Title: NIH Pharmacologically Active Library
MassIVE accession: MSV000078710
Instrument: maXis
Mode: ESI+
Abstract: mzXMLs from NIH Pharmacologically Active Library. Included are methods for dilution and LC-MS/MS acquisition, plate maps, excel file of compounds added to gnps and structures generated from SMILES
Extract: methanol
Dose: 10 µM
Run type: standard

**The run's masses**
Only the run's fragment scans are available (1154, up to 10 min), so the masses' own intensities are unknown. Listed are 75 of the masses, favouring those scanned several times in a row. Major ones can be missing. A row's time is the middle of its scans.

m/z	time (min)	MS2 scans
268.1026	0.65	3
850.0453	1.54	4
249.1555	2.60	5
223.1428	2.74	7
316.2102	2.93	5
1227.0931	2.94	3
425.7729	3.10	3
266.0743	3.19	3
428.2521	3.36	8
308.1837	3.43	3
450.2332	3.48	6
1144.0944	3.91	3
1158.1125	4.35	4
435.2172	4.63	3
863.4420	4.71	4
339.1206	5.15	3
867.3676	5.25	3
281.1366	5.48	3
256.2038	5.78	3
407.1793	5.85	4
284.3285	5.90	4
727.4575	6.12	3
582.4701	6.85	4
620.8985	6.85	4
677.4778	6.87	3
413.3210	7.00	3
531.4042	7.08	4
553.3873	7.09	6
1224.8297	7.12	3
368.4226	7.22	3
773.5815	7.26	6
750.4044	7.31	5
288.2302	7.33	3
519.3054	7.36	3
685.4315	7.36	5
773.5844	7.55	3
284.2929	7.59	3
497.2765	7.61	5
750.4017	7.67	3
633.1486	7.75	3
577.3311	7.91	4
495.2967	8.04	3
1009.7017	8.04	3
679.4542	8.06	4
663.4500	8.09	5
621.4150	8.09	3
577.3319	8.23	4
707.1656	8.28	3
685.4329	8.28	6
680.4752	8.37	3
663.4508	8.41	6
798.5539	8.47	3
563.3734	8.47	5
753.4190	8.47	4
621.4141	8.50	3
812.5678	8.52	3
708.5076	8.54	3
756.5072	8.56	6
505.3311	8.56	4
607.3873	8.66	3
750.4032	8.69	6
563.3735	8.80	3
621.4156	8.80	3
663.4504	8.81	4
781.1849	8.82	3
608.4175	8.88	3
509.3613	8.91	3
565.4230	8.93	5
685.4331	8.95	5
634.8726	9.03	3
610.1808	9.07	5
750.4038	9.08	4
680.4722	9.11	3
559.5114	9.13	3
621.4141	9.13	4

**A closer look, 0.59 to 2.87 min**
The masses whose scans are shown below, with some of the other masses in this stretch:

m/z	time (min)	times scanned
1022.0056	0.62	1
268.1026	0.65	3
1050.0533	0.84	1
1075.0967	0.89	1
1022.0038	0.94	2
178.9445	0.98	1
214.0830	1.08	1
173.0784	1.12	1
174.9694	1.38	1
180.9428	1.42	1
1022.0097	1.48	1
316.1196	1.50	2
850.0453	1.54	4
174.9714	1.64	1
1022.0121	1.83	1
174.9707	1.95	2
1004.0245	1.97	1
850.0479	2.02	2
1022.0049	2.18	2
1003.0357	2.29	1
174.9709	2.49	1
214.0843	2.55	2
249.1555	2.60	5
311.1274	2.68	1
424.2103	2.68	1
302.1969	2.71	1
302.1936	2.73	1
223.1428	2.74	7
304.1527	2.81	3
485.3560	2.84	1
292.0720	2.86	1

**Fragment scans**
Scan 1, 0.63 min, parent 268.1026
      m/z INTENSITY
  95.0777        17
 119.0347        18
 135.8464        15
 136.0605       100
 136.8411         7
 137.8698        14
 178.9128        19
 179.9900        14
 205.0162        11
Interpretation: Tentatively Adenosine, Nc1ncnc2c1ncn2C1OC(CO)C(O)C1O (C10H13N5O4, [M+H]+).
Candidates for C10H13N5O4 [M+H]+, with the chance of each: Adenosine, Nc1ncnc2c1ncn2C1OC(CO)C(O)C1O: 52%; not listed: 48%

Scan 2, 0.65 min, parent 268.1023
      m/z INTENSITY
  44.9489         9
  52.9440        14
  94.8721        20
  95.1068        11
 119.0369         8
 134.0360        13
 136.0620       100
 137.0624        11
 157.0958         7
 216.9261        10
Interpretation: Tentatively Adenosine, Nc1ncnc2c1ncn2C1OC(CO)C(O)C1O (C10H13N5O4, [M+H]+).
Candidates for C10H13N5O4 [M+H]+, with the chance of each: Adenosine, Nc1ncnc2c1ncn2C1OC(CO)C(O)C1O: 52%; not listed: 48%
Annotated peaks: 157.0958 C7H13N2O2+; 136.0620 C5H6N5+

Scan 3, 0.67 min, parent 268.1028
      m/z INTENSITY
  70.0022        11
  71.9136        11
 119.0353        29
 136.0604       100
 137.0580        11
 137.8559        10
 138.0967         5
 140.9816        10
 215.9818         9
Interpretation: [M+H]+ of C10H13N5O4, probably Adenosine, Nc1ncnc2c1ncn2C1OC(CO)C(O)C1O.
Candidates for C10H13N5O4 [M+H]+, with the chance of each: Adenosine, Nc1ncnc2c1ncn2C1OC(CO)C(O)C1O: 75%; not listed: 25%

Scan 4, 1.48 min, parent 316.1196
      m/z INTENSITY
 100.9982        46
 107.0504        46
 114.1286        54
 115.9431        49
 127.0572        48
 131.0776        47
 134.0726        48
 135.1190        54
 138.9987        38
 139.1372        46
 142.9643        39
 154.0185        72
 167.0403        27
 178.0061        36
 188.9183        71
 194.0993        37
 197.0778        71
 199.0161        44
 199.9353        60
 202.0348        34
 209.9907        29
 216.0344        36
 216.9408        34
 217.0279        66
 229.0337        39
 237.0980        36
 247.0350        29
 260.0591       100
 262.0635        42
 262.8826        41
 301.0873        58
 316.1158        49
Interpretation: Tentatively Bumetrizole, Cc1cc(-n2nc3ccc(Cl)cc3n2)c(O)c(C(C)(C)C)c1 (C17H18ClN3O, [M+H]+). Some main peaks are unassigned, so the spectrum may be mixed.

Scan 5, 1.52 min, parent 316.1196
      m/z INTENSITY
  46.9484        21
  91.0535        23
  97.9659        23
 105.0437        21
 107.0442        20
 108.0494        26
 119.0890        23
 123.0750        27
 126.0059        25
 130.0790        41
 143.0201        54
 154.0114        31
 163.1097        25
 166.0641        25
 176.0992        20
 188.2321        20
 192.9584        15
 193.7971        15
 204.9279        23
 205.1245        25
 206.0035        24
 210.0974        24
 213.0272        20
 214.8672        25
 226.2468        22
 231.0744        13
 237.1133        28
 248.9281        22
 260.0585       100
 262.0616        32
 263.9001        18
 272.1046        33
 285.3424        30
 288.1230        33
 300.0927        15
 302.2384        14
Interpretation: Tentatively Bumetrizole, Cc1cc(-n2nc3ccc(Cl)cc3n2)c(O)c(C(C)(C)C)c1 (C17H18ClN3O, [M+H]+). Some main peaks are unassigned, so the spectrum may be mixed.

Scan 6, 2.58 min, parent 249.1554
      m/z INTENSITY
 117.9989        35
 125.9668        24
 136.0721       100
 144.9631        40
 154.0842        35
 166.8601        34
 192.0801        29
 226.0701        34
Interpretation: Composition C12H22N2NaO2+; not identified further. This scan alone may not settle the call. Some main peaks are unassigned, so the spectrum may be mixed.

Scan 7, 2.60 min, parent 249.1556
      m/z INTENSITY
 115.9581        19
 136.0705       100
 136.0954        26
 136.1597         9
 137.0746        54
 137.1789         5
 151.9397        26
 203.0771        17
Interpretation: Composition C12H22N2NaO2+; not identified further. This scan alone may not settle the call. Some main peaks are unassigned, so the spectrum may be mixed.

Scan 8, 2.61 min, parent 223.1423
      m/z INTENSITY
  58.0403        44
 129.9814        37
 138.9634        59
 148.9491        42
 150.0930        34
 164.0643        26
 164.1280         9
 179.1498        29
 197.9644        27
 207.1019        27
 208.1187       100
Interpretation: Tentatively Neostigmine, CN(C)C(=O)Oc1cccc([N+](C)(C)C)c1 (C12H19N2O2, [M]+). Some main peaks are unassigned, so the spectrum may be mixed.

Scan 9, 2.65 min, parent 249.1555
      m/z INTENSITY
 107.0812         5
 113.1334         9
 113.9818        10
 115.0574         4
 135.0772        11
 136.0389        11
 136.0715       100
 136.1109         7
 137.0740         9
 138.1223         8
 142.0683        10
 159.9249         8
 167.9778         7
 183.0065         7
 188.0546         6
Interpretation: Composition C12H22N2NaO2+; not identified further. This scan alone may not settle the call.
Annotated peaks: 136.0715 C6H11NNaO+; 135.0772 C7H12NaO+; 113.1334 C8H17+

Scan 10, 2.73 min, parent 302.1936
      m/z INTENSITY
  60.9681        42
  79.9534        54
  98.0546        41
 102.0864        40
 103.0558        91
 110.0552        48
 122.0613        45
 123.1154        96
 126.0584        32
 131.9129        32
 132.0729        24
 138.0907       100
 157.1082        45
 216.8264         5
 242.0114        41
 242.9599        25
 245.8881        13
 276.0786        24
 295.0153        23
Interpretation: Best ion formula, uncertain: C15H28NO5+. This scan alone may not settle the call. Some main peaks are unassigned, so the spectrum may be mixed.

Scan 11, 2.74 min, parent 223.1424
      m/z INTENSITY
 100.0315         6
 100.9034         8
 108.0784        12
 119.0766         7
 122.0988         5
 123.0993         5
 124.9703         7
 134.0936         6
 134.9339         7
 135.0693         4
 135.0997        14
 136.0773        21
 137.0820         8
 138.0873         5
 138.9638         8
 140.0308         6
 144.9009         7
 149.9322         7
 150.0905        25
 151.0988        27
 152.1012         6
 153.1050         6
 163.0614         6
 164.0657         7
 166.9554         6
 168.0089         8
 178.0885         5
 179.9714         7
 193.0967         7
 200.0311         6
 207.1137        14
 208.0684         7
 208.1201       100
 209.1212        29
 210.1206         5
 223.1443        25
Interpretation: Best ion formula, uncertain: C12H19N2O2+.
Annotated peaks: 223.1443 precursor; 207.1137 C11H15N2O2+; 193.0967 C10H13N2O2+; 150.0905 C9H12NO+

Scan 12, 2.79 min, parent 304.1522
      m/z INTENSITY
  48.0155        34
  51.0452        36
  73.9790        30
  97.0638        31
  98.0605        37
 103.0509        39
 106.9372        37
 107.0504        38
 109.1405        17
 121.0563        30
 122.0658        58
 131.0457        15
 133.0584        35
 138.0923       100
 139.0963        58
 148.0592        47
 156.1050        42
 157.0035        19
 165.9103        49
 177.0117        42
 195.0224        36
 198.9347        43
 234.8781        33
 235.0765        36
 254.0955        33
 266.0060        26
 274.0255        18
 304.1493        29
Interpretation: Composition C17H22NO4+; not identified further. This scan alone may not settle the call. Some main peaks are unassigned, so the spectrum may be mixed.

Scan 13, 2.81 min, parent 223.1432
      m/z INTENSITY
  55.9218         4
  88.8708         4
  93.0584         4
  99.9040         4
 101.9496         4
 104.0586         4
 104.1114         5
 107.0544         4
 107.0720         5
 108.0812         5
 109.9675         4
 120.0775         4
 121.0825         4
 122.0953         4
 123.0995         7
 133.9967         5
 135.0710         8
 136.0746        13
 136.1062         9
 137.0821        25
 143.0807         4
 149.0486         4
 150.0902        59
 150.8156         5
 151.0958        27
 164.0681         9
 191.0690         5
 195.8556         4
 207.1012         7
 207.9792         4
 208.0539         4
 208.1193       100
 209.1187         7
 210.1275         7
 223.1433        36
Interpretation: Composition C12H19N2O2+; not identified further. Class: Benzene and substituted derivatives.
Candidates for C12H19N2O2 [M]+, with the chance of each: Neostigmine, CN(C)C(=O)Oc1cccc([N+](C)(C)C)c1: 13%; not listed: 87%
Annotated peaks: 223.1433 precursor; 150.0902 C9H12NO+; 143.0807 C6H11N2O2+; 136.0746 C8H10NO+; 122.0953 C8H12N+; 108.0812 C7H10N+

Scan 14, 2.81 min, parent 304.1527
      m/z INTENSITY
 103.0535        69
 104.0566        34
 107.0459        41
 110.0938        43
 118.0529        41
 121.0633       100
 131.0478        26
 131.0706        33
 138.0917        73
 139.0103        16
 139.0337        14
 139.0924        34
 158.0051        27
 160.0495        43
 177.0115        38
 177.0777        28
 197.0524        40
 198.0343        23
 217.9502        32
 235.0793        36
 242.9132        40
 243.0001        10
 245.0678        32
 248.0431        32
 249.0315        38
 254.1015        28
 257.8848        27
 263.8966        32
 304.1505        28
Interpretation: Ion C17H22NO4+, likely [M+H]+ of C17H21NO4; structure open. Some main peaks are unassigned, so the spectrum may be mixed.

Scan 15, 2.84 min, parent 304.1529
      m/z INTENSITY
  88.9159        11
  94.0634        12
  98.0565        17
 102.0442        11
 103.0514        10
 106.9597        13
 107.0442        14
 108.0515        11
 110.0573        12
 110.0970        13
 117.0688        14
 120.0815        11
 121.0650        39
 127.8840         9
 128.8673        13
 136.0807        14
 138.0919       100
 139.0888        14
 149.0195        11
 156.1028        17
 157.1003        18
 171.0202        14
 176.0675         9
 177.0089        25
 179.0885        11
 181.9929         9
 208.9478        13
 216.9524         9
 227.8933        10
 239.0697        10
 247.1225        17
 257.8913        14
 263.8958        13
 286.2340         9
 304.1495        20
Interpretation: Ion C17H22NO4+, likely [M+H]+ of C17H21NO4; structure open.
Candidates for C17H21NO4 [M+H]+, with the chance of each: CN1C2CC(OC(=O)C(O)Cc3ccccc3)CC1C1OC12: 16%; CN1C2CC3OC3C1CC2OC(=O)C(CO)c1ccccc1: 7%; not listed: 77%
Annotated peaks: 157.1003 C12H13+; 156.1028 C8H14NO2+; 138.0919 C8H12NO+; 121.0650 C8H9O+; 120.0815 C8H10N+; 117.0688 C9H9+; 110.0970 C7H12N+; 94.0634 C6H8N+

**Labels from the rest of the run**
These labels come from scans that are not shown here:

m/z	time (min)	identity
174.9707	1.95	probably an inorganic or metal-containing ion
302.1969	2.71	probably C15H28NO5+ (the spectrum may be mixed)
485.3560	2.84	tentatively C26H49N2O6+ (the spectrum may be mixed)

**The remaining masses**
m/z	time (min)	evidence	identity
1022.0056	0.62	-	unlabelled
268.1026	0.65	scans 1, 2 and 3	likely Adenosine, C10H13N5O4 [M+H]+
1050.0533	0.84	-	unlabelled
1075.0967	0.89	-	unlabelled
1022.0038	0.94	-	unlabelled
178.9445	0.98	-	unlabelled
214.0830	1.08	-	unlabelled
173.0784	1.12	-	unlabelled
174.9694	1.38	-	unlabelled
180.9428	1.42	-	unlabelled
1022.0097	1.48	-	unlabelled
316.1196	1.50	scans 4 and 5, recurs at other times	tentatively Bumetrizole, C17H18ClN3O [M+H]+ (the spectrum may be mixed), usually a lab contaminant (perhaps background, or a peak's tail)
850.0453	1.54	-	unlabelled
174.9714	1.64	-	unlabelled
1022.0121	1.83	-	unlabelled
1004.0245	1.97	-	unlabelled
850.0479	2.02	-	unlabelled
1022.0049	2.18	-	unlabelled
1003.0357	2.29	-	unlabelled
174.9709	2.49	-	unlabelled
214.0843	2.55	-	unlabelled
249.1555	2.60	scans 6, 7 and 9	probably C12H22N2NaO2+ (the spectrum may be mixed)
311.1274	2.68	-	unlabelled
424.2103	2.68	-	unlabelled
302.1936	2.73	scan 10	tentatively C15H28NO5+ (the spectrum may be mixed)
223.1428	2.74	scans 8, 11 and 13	tentatively Neostigmine, C12H19N2O2 [M]+ (the spectrum may be mixed)
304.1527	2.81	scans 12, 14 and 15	probably C17H21NO4 [M+H]+ (the spectrum may be mixed)
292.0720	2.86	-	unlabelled